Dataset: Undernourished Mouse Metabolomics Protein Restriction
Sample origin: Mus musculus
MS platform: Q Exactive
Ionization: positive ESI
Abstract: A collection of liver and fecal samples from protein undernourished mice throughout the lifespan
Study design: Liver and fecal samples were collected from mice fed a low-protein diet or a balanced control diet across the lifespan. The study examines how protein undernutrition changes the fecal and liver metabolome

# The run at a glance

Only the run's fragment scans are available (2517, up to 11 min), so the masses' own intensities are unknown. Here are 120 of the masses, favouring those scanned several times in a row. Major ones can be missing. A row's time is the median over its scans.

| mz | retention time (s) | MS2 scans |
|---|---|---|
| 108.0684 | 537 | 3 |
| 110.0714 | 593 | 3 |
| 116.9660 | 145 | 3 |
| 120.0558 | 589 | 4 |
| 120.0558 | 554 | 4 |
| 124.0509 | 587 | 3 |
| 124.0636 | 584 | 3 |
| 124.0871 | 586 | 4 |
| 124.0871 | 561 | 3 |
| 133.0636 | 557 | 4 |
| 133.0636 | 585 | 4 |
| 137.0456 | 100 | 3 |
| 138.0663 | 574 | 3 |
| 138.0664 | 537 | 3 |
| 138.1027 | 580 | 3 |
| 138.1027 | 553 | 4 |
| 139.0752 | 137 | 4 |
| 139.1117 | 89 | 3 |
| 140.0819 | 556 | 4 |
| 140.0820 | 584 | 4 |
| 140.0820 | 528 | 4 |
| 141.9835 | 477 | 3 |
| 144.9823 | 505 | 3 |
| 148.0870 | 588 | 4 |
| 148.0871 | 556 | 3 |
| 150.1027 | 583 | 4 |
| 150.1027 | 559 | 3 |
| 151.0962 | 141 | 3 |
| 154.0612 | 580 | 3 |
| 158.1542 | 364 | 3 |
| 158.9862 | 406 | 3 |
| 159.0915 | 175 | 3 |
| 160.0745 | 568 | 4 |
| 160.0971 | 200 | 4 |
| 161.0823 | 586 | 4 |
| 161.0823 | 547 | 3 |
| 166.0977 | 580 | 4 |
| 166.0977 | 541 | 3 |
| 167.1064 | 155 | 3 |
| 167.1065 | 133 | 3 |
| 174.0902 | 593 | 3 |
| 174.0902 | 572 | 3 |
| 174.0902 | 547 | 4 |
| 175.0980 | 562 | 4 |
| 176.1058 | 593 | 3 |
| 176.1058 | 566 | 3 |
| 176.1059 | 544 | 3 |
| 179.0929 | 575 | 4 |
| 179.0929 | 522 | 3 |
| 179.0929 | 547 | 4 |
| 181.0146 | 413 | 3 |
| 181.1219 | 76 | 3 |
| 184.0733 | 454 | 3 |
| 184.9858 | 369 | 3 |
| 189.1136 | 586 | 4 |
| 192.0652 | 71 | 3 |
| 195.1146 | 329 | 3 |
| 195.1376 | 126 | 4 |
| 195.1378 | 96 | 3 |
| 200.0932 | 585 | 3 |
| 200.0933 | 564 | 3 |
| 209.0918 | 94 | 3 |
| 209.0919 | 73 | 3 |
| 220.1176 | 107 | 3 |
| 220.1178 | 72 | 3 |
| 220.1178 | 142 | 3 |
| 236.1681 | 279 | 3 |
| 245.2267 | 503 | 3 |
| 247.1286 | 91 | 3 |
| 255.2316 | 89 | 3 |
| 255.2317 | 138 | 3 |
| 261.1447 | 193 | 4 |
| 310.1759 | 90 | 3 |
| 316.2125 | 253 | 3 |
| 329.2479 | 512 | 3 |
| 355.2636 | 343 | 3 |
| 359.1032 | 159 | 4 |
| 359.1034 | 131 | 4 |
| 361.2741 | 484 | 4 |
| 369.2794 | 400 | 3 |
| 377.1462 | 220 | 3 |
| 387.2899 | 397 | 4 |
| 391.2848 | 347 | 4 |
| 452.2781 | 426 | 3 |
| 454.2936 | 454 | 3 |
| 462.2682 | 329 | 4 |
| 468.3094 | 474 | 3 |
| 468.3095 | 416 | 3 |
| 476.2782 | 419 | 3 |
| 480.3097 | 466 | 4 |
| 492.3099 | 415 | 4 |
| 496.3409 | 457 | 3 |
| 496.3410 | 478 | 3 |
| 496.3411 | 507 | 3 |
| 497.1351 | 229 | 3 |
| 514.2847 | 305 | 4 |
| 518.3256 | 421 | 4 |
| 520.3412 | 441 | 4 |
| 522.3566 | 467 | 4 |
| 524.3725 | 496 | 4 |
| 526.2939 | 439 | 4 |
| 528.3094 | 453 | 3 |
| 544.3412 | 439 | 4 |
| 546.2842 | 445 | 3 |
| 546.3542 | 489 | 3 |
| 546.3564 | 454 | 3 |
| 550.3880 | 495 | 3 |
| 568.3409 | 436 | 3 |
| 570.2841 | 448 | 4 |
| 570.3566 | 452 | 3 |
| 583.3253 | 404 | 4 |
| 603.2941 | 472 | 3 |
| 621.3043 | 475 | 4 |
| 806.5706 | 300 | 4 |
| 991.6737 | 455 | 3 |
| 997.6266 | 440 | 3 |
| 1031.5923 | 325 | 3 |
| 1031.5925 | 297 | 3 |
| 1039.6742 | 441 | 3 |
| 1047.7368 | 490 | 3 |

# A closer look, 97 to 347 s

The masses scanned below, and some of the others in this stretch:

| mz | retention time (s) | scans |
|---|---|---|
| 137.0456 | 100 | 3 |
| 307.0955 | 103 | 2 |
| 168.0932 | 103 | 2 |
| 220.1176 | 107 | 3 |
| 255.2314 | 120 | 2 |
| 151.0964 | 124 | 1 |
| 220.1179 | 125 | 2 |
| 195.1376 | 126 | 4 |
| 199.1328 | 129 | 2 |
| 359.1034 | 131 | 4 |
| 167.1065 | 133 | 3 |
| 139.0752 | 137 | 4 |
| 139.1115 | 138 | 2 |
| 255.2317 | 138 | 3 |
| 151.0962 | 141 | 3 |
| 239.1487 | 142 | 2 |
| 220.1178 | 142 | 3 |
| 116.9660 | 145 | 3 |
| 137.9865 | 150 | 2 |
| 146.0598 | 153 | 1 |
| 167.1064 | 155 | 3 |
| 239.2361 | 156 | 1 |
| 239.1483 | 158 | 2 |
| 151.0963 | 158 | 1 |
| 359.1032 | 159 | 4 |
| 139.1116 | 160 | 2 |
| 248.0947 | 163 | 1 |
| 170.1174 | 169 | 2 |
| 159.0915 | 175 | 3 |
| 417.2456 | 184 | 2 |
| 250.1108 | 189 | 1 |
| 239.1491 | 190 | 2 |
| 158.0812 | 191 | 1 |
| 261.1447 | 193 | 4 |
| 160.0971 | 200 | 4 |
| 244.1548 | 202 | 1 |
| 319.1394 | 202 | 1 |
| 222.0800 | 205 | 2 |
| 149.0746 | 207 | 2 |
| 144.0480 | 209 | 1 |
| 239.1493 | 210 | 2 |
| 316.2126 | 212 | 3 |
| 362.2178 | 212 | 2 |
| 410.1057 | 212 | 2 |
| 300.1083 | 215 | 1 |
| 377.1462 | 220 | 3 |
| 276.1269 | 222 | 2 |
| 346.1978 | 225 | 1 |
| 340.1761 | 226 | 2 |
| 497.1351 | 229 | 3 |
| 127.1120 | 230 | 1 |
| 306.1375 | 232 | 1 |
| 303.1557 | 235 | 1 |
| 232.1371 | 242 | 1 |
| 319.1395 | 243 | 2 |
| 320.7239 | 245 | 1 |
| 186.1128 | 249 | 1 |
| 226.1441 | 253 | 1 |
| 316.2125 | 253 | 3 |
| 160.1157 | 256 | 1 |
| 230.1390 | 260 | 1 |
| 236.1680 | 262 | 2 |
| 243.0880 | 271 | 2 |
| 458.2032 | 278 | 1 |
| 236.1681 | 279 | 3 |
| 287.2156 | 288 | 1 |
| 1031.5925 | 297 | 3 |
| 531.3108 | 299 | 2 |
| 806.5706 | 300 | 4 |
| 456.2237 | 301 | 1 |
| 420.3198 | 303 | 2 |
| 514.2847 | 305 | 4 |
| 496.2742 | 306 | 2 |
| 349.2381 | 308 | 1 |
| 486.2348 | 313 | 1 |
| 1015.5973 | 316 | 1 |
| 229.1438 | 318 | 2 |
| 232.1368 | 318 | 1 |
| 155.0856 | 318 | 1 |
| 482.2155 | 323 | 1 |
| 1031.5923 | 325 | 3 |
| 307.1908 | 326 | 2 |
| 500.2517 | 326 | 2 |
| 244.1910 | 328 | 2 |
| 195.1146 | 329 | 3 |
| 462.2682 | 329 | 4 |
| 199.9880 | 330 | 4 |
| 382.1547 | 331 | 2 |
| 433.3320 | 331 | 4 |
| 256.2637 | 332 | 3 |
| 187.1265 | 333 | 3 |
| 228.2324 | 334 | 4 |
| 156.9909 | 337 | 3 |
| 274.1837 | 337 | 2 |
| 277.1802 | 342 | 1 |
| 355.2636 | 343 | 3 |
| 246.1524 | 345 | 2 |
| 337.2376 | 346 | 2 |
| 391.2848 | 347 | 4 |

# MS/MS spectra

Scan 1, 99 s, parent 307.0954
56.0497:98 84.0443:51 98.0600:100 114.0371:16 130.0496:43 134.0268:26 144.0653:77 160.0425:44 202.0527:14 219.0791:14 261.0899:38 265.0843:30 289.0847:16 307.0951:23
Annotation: C11H19N2O6S+; most likely C11H18N2O6S as [M+H]+. No structure assigned. Class: Carboxylic acids and derivatives.
Chance of each structure for C11H18N2O6S [M+H]+:
- CC(=O)NC(CCSCC(NC(C)=O)C(=O)O)C(=O)O (in silico) (0.22)
- other (0.78)
Annotated peaks:
- 56.0497 = C3H6N+
- 84.0443 = C4H6NO+
- 98.0600 = C5H8NO+
- 114.0371 = C5H8NS+
- 130.0496 = C5H8NO3+
- 134.0268 = C4H8NO2S+
- 144.0653 = C6H10NO3+
- 160.0425 = C6H10NO2S+
- 202.0527 = C8H12NO3S+
- 219.0791 = C8H15N2O3S+ (C3H4O3 lost)
- 261.0899 = C10H17N2O4S+ (CH2O2 lost)
- 265.0843 = C9H17N2O5S+ (C2H2O lost)
- 289.0847 = C11H17N2O5S+ (H2O lost)
- 307.0951 = C11H19N2O6S+ (precursor)

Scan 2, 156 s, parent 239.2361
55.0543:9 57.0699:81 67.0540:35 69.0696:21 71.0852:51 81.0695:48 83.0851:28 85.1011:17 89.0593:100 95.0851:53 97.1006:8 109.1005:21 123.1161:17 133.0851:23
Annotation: The ion is C16H31O+.
Annotated peaks:
- 55.0543 = C4H7+
- 57.0699 = C4H9+
- 67.0540 = C5H7+
- 69.0696 = C5H9+
- 71.0852 = C5H11+
- 81.0695 = C6H9+
- 83.0851 = C6H11+
- 85.1011 = C6H13+
- 95.0851 = C7H11+
- 97.1006 = C7H13+
- 109.1005 = C8H13+
- 123.1161 = C9H15+

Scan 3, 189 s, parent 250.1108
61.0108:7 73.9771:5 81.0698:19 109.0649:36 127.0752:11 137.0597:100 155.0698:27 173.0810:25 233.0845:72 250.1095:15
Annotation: C10H20NO4S+; most likely C10H16O4S as [M+NH4]+. No structure assigned.
Annotated peaks:
- 61.0108 = C2H5S+
- 81.0698 = C6H9+
- 109.0649 = C7H9O+
- 127.0752 = C7H11O2+
- 137.0597 = C8H9O2+
- 155.0698 = C8H11O3+
- 173.0810 = C8H13O4+ (C2H7NS lost)
- 233.0845 = C10H17O4S+ (NH3 lost)
- 250.1095 = C10H20NO4S+ (precursor)

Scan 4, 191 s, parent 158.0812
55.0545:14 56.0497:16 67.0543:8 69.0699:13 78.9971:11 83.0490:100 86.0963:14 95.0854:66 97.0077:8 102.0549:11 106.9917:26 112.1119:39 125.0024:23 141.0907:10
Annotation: The ion is C7H12NO3+.
Annotated peaks:
- 55.0545 = C4H7+
- 56.0497 = C3H6N+
- 67.0543 = C5H7+ (C2H5NO3 lost)
- 69.0699 = C5H9+ (C2H3NO3 lost)
- 83.0490 = C5H7O+ (C2H5NO2 lost)
- 86.0963 = C5H12N+ (C2O3 lost)
- 102.0549 = C4H8NO2+ (C3H4O lost)

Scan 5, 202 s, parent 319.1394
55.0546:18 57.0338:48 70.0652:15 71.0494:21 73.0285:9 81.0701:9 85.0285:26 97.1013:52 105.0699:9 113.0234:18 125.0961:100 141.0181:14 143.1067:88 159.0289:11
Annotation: Formula only (level 4): ion C14H23O8+; adduct uncertain.
Annotated peaks:
- 55.0546 = C4H7+
- 57.0338 = C3H5O+
- 71.0494 = C4H7O+
- 73.0285 = C3H5O2+
- 81.0701 = C6H9+
- 85.0285 = C4H5O2+
- 97.1013 = C7H13+
- 105.0699 = C8H9+
- 113.0234 = C5H5O3+
- 125.0961 = C8H13O+
- 141.0181 = C6H5O4+
- 143.1067 = C8H15O2+
- 159.0289 = C6H7O5+

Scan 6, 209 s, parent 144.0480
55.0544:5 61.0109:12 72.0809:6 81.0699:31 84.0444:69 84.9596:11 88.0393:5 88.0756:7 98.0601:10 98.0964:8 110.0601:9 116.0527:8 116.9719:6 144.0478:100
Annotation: The ion is C6H10NOS+.
Chance of each structure for C6H11NO2S [M+H-H2O]+:
- 3-(1,3-thiazolidin-2-yl)propanoic acid, O=C(O)CCC1NCCS1 (0.23)
- O=C(O)C=CCNCCS (in silico) (0.13)
- other (0.64)
Annotated peaks:
- 55.0544 = C4H7+ (C2H3NOS lost)
- 61.0109 = C2H5S+ (C4H5NO lost)
- 72.0809 = C4H10N+ (C2OS lost)
- 81.0699 = C6H9+ (HNOS lost)
- 84.0444 = C4H6NO+ (C2H4S lost)
- 98.0601 = C5H8NO+ (CH2S lost)
- 110.0601 = C6H8NO+ (H2S lost)
- 116.0527 = C5H10NS+ (CO lost)
- 144.0478 = C6H10NOS+ (precursor)

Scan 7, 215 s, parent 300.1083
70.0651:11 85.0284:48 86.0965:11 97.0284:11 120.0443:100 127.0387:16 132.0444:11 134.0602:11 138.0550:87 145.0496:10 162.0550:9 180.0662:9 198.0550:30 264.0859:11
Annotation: The ion is C13H18NO7+.
Annotated peaks:
- 70.0651 = C4H8N+
- 85.0284 = C4H5O2+
- 86.0965 = C5H12N+
- 97.0284 = C5H5O2+
- 120.0443 = C7H6NO+
- 127.0387 = C6H7O3+
- 132.0444 = C8H6NO+
- 134.0602 = C8H8NO+
- 138.0550 = C7H8NO2+
- 145.0496 = C6H9O4+
- 162.0550 = C9H8NO2+
- 180.0662 = C9H10NO3+
- 198.0550 = C12H8NO2+
- 264.0859 = C13H14NO5+ (2 H2O lost)

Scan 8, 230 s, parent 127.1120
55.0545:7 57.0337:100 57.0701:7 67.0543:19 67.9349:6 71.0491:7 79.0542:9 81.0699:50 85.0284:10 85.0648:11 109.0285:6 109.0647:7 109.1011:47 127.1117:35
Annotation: The ion is C8H15O+.
Annotated peaks:
- 55.0545 = C4H7+ (C4H8O lost)
- 57.0337 = C3H5O+ (C5H10 lost)
- 57.0701 = C4H9+ (C4H6O lost)
- 67.0543 = C5H7+ (C3H8O lost)
- 71.0491 = C4H7O+ (C4H8 lost)
- 79.0542 = C6H7+
- 81.0699 = C6H9+ (C2H6O lost)
- 85.0648 = C5H9O+ (C3H6 lost)
- 109.1011 = C8H13+ (H2O lost)
- 127.1117 = C8H15O+ (precursor)

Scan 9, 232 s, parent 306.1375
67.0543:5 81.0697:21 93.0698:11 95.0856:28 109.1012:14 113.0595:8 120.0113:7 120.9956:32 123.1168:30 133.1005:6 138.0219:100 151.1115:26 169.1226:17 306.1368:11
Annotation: The ion is C13H24NO5S+.
Annotated peaks:
- 67.0543 = C5H7+
- 81.0697 = C6H9+
- 93.0698 = C7H9+
- 95.0856 = C7H11+
- 109.1012 = C8H13+
- 113.0595 = C6H9O2+
- 120.0113 = C3H6NO2S+
- 120.9956 = C3H5O3S+
- 123.1168 = C9H15+
- 133.1005 = C10H13+
- 138.0219 = C3H8NO3S+
- 151.1115 = C10H15O+
- 169.1226 = C10H17O2+
- 306.1368 = C13H24NO5S+ (precursor)

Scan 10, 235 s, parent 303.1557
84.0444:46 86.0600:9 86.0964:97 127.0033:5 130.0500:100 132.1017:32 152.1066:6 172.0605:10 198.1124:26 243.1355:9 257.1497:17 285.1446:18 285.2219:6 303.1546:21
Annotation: C13H23N2O6+; most likely C13H22N2O6 as [M+H]+. No structure assigned. Class: Carboxylic acids and derivatives.
Chance of each structure for C13H22N2O6 [M+H]+:
- CC(=O)NC(CCC(=O)NC(CC(C)C)C(=O)O)C(=O)O (in silico) (0.19)
- other (0.81)
Annotated peaks:
- 84.0444 = C4H6NO+
- 86.0600 = C4H8NO+
- 86.0964 = C5H12N+
- 127.0033 = C5H3O4+
- 130.0500 = C5H8NO3+
- 132.1017 = C6H14NO2+
- 152.1066 = C9H14NO+
- 172.0605 = C7H10NO4+
- 198.1124 = C10H16NO3+
- 257.1497 = C12H21N2O4+ (CH2O2 lost)
- 285.1446 = C13H21N2O5+ (H2O lost)
- 303.1546 = C13H23N2O6+ (precursor)

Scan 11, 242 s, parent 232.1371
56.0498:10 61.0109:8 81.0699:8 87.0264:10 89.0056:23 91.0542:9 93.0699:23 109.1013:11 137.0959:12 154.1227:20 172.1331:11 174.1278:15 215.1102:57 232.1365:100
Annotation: Tentative composition C11H22NO2S+.
Chance of each structure for C11H21NO2S [M+H]+:
- 2-(oxan-4-yl)-1-(1,4-oxathian-2-yl)ethanamine, NC(CC1CCOCC1)C1CSCCO1 (0.31)
- other (0.69)
Annotated peaks:
- 56.0498 = C3H6N+
- 61.0109 = C2H5S+
- 81.0699 = C6H9+
- 87.0264 = C4H7S+
- 89.0056 = C3H5OS+
- 91.0542 = C7H7+
- 93.0699 = C7H9+
- 109.1013 = C8H13+
- 137.0959 = C9H13O+
- 154.1227 = C9H16NO+ (C2H6OS lost)
- 172.1331 = C9H18NO2+ (C2H4S lost)
- 215.1102 = C11H19O2S+ (NH3 lost)
- 232.1365 = C11H22NO2S+ (precursor)

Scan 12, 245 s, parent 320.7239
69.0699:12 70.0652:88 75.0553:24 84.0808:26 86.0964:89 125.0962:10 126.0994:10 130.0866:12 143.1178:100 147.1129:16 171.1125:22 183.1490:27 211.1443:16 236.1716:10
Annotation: By mass alone: 86.0964 C5H12N+, 84.0808 C5H10N+, 75.0553 C2H7N2O+, 70.0652 C4H8N+, 69.0699 C5H9+. Possible markers: 86.0964 (leucine or isoleucine immonium), 84.0808 (lysine or pipecolate immonium), 70.0652 (proline immonium).

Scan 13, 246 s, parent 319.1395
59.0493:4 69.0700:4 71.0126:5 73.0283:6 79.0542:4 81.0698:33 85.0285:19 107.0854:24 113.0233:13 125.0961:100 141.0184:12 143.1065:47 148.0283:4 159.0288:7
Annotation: The ion is C14H23O8+.
Annotated peaks:
- 59.0493 = C3H7O+
- 69.0700 = C5H9+
- 71.0126 = C3H3O2+
- 73.0283 = C3H5O2+
- 81.0698 = C6H9+
- 85.0285 = C4H5O2+
- 107.0854 = C8H11+
- 113.0233 = C5H5O3+
- 125.0961 = C8H13O+
- 141.0184 = C6H5O4+
- 143.1065 = C8H15O2+
- 159.0288 = C6H7O5+

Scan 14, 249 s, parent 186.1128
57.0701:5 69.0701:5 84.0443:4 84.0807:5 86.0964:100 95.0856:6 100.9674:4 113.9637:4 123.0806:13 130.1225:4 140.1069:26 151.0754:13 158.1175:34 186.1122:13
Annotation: The ion is C9H16NO3+.
Annotated peaks:
- 57.0701 = C4H9+
- 69.0701 = C5H9+
- 84.0443 = C4H6NO+
- 84.0807 = C5H10N+
- 86.0964 = C5H12N+
- 95.0856 = C7H11+ (C2H5NO3 lost)
- 123.0806 = C8H11O+ (CH5NO2 lost)
- 140.1069 = C8H14NO+ (CH2O2 lost)
- 151.0754 = C9H11O2+ (H2O + NH3 lost)
- 158.1175 = C8H16NO2+ (CO lost)
- 186.1122 = C9H16NO3+ (precursor)

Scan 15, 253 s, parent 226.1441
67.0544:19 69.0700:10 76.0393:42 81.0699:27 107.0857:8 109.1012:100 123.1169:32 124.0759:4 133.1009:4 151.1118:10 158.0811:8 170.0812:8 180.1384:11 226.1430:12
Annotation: The ion is C12H20NO3+.
Annotated peaks:
- 67.0544 = C5H7+
- 69.0700 = C5H9+
- 76.0393 = C2H6NO2+
- 81.0699 = C6H9+
- 107.0857 = C8H11+
- 109.1012 = C8H13+
- 123.1169 = C9H15+
- 124.0759 = C7H10NO+
- 151.1118 = C10H15O+ (C2H5NO2 lost)
- 158.0811 = C7H12NO3+ (C5H8 lost)
- 170.0812 = C8H12NO3+ (C4H8 lost)
- 180.1384 = C11H18NO+ (CH2O2 lost)
- 226.1430 = C12H20NO3+ (precursor)

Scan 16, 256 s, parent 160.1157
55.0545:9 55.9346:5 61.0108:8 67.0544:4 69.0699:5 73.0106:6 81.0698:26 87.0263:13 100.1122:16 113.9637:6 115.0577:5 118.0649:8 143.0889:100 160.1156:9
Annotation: C8H18NS+; most likely C8H17NS as [M+H]+. No structure assigned.
Chance of each structure for C8H17NS [M+H]+:
- 2-Pentylthiazolidine, CCCCCC1NCCS1 (0.21)
- other (0.79)
Annotated peaks:
- 55.0545 = C4H7+
- 61.0108 = C2H5S+ (C6H13N lost)
- 67.0544 = C5H7+
- 69.0699 = C5H9+ (C3H9NS lost)
- 73.0106 = C3H5S+ (C5H13N lost)
- 81.0698 = C6H9+
- 87.0263 = C4H7S+ (C4H11N lost)
- 100.1122 = C6H14N+ (C2H4S lost)
- 115.0577 = C6H11S+ (C2H7N lost)
- 143.0889 = C8H15S+ (NH3 lost)
- 160.1156 = C8H18NS+ (precursor)

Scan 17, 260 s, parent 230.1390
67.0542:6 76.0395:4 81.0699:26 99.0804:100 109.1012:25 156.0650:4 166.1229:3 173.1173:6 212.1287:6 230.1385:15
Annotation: The ion is C11H20NO4+.
Annotated peaks:
- 67.0542 = C5H7+
- 76.0395 = C2H6NO2+
- 81.0699 = C6H9+
- 99.0804 = C6H11O+
- 109.1012 = C8H13+
- 156.0650 = C7H10NO3+ (C4H10O lost)
- 173.1173 = C9H17O3+ (C2H3NO lost)
- 212.1287 = C11H18NO3+ (H2O lost)
- 230.1385 = C11H20NO4+ (precursor)

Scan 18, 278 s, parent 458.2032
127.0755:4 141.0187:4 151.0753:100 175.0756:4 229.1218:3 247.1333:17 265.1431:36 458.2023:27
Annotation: C21H32NO10+; most likely C21H28O10 as [M+NH4]+. No structure assigned.
Chance of each structure for C21H28O10 [M+NH4]+:
- gamma-CEHC glucuronide, Cc1c(OC2OC(C(=O)O)C(O)C(O)C2O)cc2c(c1C)OC(C)(CCC(=O)O)CC2 (0.45)
- other (0.55)
Annotated peaks:
- 151.0753 = C9H11O2+
- 175.0756 = C11H11O2+
- 247.1333 = C15H19O3+
- 265.1431 = C15H21O4+
- 458.2023 = C21H32NO10+ (precursor)

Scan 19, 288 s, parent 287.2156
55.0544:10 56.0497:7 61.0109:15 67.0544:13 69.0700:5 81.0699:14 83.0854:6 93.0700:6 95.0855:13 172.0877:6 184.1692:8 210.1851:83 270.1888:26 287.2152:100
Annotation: The ion is C15H31N2OS+.
Annotated peaks:
- 55.0544 = C4H7+
- 56.0497 = C3H6N+
- 61.0109 = C2H5S+
- 67.0544 = C5H7+
- 69.0700 = C5H9+
- 81.0699 = C6H9+
- 83.0854 = C6H11+
- 93.0700 = C7H9+
- 95.0855 = C7H11+
- 184.1692 = C11H22NO+
- 210.1851 = C13H24NO+ (C2H7NS lost)
- 270.1888 = C15H28NOS+ (NH3 lost)
- 287.2152 = C15H31N2OS+ (precursor)

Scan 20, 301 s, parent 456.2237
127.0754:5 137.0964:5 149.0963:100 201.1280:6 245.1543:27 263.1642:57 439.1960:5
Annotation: C22H34NO9+; most likely C22H30O9 as [M+NH4]+. No structure assigned. Class: Organooxygen compounds.
Annotated peaks:
- 127.0754 = C7H11O2+
- 137.0964 = C9H13O+
- 149.0963 = C10H13O+
- 201.1280 = C14H17O+
- 245.1543 = C16H21O2+
- 263.1642 = C16H23O3+
- 439.1960 = C22H31O9+ (NH3 lost)

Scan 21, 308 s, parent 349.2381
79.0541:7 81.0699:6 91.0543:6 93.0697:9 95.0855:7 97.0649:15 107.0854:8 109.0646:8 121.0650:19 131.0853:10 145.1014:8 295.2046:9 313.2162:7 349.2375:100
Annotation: The ion is C21H33O4+.
Annotated peaks:
- 79.0541 = C6H7+
- 81.0699 = C6H9+
- 91.0543 = C7H7+
- 93.0697 = C7H9+
- 95.0855 = C7H11+
- 97.0649 = C6H9O+
- 107.0854 = C8H11+
- 109.0646 = C7H9O+
- 121.0650 = C8H9O+
- 131.0853 = C10H11+
- 145.1014 = C11H13+
- 295.2046 = C21H27O+ (3 H2O lost)
- 313.2162 = C21H29O2+ (2 H2O lost)
- 349.2375 = C21H33O4+ (precursor)

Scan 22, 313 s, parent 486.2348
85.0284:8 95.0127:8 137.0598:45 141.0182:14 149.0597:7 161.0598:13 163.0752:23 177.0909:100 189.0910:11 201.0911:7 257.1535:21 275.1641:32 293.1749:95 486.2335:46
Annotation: C23H36NO10+; most likely C23H32O10 as [M+NH4]+. No structure assigned.
Annotated peaks:
- 85.0284 = C4H5O2+
- 95.0127 = C5H3O2+
- 137.0598 = C8H9O2+
- 141.0182 = C6H5O4+
- 149.0597 = C9H9O2+
- 161.0598 = C10H9O2+
- 163.0752 = C10H11O2+
- 177.0909 = C11H13O2+
- 189.0910 = C12H13O2+
- 201.0911 = C13H13O2+
- 257.1535 = C17H21O2+
- 275.1641 = C17H23O3+
- 293.1749 = C17H25O4+
- 486.2335 = C23H36NO10+ (precursor)

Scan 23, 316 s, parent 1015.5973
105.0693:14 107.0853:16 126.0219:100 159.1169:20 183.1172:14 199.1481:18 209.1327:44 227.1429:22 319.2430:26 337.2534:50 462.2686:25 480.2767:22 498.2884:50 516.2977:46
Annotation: By mass alone: 159.1169 C12H15+, 107.0853 C8H11+, 105.0693 C8H9+.

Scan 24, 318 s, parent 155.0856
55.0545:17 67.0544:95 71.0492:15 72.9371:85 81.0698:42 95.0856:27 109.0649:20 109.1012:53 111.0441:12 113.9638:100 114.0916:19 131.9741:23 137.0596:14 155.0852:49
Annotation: Tentative composition C12H11+. Some main peaks are unassigned, so the spectrum may be mixed.

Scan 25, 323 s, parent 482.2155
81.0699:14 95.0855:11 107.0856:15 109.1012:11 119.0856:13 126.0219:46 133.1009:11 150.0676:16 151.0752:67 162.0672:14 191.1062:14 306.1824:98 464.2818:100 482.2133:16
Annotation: Precursor loses C6H8O6 to 306.1824. By mass alone: 133.1009 C10H13+, 119.0856 C9H11+, 109.1012 C8H13+, 107.0856 C8H11+, 95.0855 C7H11+, 81.0699 C6H9+.

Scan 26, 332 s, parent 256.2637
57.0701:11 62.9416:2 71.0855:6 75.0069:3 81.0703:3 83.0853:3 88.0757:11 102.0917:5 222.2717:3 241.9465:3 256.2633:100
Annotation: Tentatively 4-Dodecylmorpholine, CCCCCCCCCCCCN1CCOCC1 or a related isomer (C16H33NO, [M+H]+).
Chance of each structure for C16H33NO [M+H]+:
- 4-Dodecylmorpholine, CCCCCCCCCCCCN1CCOCC1 (0.22)
- Palmitamide, CCCCCCCCCCCCCCCC(N)=O (0.07)
- other (0.71)
Annotated peaks:
- 57.0701 = C4H9+
- 71.0855 = C5H11+
- 81.0703 = C6H9+
- 83.0853 = C6H11+
- 88.0757 = C4H10NO+
- 102.0917 = C5H12NO+
- 256.2633 = C16H34NO+ (precursor)

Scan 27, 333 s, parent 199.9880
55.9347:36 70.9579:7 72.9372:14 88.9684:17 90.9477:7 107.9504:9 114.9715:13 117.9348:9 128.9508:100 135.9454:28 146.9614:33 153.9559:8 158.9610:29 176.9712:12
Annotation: Reads as inorganic or metal-containing ion.

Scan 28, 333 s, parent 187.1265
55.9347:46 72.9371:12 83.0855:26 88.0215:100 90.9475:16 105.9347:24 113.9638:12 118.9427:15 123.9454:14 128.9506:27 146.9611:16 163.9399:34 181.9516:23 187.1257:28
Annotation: The ion is C9H19N2S+. A better scan would help confirm this. Some main peaks are unassigned, so the spectrum may be mixed.

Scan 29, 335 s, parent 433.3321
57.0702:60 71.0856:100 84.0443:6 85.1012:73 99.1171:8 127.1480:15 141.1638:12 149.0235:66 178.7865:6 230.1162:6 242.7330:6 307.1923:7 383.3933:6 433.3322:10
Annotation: C27H45O4+; most likely C27H44O4 as [M+H]+. No structure assigned. Class: Benzene and substituted derivatives.
Chance of each structure for C27H44O4 [M+H]+:
- CC(C)CCCCCCCOC(=O)c1ccccc1C(=O)OCCCCCCC(C)C (0.14)
- 2-O-decyl 1-O-nonyl benzene-1,2-dicarboxylate, CCCCCCCCCCOC(=O)c1ccccc1C(=O)OCCCCCCCCC (0.09)
- other (0.77)
Annotated peaks:
- 57.0702 = C4H9+
- 71.0856 = C5H11+
- 85.1012 = C6H13+
- 99.1171 = C7H15+
- 127.1480 = C9H19+
- 141.1638 = C10H21+
- 149.0235 = C8H5O3+
- 433.3322 = C27H45O4+ (precursor)

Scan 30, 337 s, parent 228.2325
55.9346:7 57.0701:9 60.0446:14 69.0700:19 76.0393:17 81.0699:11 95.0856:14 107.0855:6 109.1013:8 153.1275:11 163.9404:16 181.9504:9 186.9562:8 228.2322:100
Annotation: C14H30NO+; most likely C14H29NO as [M+H]+. No structure assigned.
Annotated peaks:
- 57.0701 = C4H9+
- 60.0446 = C2H6NO+
- 69.0700 = C5H9+
- 81.0699 = C6H9+
- 95.0856 = C7H11+
- 107.0855 = C8H11+
- 109.1013 = C8H13+
- 228.2322 = C14H30NO+ (precursor)

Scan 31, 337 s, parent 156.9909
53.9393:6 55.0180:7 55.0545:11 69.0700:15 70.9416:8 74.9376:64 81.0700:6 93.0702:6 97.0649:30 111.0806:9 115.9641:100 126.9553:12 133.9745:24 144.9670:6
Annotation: Reads as inorganic or metal-containing ion.

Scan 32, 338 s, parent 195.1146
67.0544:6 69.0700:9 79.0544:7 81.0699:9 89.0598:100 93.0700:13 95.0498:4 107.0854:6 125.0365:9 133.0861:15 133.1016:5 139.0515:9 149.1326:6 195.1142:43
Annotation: The ion is C8H20O3P+.

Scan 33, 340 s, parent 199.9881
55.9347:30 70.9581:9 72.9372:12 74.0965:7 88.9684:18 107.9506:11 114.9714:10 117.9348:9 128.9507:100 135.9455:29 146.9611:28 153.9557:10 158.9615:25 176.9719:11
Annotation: Reads as inorganic or metal-containing ion.

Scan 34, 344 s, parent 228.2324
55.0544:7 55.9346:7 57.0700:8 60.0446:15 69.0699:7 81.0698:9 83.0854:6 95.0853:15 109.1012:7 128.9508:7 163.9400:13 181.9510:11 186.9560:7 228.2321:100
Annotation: C14H30NO+; most likely C14H29NO as [M+H]+. No structure assigned.

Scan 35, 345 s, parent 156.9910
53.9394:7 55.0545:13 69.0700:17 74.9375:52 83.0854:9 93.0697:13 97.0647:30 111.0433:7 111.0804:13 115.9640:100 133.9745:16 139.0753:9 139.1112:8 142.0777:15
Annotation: Reads as inorganic or metal-containing ion.

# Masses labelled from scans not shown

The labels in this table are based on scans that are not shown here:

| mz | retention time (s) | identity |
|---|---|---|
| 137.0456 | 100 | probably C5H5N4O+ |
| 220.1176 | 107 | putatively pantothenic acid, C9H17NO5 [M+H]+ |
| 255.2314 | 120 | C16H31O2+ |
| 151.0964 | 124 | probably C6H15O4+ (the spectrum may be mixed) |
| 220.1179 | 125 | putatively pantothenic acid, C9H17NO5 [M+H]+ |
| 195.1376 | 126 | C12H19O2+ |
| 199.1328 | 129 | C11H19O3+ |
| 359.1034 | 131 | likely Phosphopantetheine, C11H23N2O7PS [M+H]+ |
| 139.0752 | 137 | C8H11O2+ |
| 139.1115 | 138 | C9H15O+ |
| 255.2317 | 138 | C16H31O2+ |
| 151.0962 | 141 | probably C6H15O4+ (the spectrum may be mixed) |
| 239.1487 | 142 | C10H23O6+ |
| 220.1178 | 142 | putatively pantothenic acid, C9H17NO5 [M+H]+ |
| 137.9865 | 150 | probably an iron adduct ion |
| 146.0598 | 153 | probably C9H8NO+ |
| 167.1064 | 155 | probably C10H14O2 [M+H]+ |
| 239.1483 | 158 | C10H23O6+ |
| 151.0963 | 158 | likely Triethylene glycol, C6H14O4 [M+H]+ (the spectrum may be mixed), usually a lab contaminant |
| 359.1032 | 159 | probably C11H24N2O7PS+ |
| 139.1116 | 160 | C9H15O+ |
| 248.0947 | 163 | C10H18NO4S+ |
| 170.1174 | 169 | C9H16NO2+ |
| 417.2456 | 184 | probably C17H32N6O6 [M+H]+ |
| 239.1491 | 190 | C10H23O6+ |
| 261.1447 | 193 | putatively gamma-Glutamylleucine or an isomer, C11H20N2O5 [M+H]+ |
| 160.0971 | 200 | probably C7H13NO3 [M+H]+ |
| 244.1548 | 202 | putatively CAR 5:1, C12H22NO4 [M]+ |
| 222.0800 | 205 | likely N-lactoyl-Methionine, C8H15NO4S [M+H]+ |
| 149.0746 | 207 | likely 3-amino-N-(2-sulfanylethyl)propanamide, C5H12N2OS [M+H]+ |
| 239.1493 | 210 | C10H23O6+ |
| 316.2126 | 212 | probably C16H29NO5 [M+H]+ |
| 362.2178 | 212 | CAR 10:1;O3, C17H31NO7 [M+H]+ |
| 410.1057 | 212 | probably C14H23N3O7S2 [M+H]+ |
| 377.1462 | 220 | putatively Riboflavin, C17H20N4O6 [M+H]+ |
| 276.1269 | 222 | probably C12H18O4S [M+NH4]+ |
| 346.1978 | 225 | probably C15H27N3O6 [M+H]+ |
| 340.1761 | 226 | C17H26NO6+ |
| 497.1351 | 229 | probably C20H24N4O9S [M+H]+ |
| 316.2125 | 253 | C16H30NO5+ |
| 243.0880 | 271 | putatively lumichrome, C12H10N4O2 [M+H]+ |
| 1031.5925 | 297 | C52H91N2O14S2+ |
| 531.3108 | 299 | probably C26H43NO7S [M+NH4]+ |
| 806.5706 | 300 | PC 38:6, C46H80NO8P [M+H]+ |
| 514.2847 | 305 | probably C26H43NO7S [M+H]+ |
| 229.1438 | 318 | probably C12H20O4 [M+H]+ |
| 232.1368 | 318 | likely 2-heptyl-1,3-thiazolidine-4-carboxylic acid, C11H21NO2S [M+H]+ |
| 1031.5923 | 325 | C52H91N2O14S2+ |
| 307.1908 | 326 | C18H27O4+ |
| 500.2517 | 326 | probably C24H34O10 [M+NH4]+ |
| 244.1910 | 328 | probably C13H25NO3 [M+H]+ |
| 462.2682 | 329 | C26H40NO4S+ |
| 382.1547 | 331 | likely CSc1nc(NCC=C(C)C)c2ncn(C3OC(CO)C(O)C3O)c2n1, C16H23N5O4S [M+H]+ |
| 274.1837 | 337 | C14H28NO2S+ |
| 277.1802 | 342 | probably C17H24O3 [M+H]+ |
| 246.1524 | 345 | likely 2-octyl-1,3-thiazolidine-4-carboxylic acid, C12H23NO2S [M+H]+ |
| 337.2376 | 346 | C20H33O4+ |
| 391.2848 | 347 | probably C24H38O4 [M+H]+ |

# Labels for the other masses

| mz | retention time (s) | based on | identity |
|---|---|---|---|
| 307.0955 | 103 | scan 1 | probably C11H18N2O6S [M+H]+ |
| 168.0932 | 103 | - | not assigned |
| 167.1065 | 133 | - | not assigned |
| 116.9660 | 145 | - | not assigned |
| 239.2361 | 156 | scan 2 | C16H31O+ |
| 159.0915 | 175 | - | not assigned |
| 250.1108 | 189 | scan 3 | probably C10H16O4S [M+NH4]+ |
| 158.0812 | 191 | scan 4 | C7H12NO3+ |
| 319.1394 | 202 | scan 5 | C14H23O8+ |
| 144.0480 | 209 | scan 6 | C6H10NOS+ |
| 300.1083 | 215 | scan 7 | C13H18NO7+ |
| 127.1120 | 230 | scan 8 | C8H15O+ |
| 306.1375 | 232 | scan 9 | C13H24NO5S+ |
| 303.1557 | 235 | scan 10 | probably C13H22N2O6 [M+H]+ |
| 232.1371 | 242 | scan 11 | tentatively C11H22NO2S+ |
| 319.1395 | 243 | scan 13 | C14H23O8+ |
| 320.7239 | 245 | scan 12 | not assigned |
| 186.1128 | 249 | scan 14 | C9H16NO3+ |
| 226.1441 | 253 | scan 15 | C12H20NO3+ |
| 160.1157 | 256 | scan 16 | probably C8H17NS [M+H]+ |
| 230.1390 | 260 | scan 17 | C11H20NO4+ |
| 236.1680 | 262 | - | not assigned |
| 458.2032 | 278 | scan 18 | probably C21H28O10 [M+NH4]+ |
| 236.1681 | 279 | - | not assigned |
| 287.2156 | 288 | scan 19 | C15H31N2OS+ |
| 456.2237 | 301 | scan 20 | probably C22H30O9 [M+NH4]+ |
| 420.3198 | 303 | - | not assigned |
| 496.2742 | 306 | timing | probably [M+H-H2O]+ of the molecule that gives 514.2847 (C26H43NO7S) |
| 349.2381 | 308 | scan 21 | C21H33O4+ |
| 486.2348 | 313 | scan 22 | probably C23H32O10 [M+NH4]+ |
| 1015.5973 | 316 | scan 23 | not assigned |
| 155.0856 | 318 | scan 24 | tentatively C12H11+ (the spectrum may be mixed) |
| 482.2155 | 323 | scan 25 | not assigned |
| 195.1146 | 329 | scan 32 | probably C8H20O3P+ |
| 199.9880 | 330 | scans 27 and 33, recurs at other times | probably an inorganic or metal-containing ion (perhaps background, or a peak's tail) |
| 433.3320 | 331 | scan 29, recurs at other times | probably C27H44O4 [M+H]+ (perhaps background, or a peak's tail) |
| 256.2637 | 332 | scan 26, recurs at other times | tentatively 4-Dodecylmorpholine or an isomer, C16H33NO [M+H]+, usually a lab contaminant (perhaps background, or a peak's tail) |
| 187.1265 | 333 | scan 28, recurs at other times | probably C9H19N2S+ (the spectrum may be mixed) (perhaps background, or a peak's tail) |
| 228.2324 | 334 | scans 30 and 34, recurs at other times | probably C14H29NO [M+H]+ (perhaps background, or a peak's tail) |
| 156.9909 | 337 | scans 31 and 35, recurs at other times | probably an inorganic or metal-containing ion (perhaps background, or a peak's tail) |
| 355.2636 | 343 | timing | probably [M+H-2H2O]+ of the molecule that gives 391.2848 (C24H38O4) |

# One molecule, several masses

- At 305 s, 2 masses probably come from one molecule, C26H43NO7S: 514.2847 [M+H]+ and 496.2742 [M+H-H2O]+.
- At 347 s, 2 masses probably come from one molecule, C24H38O4: 391.2848 [M+H]+ and 355.2636 [M+H-2H2O]+.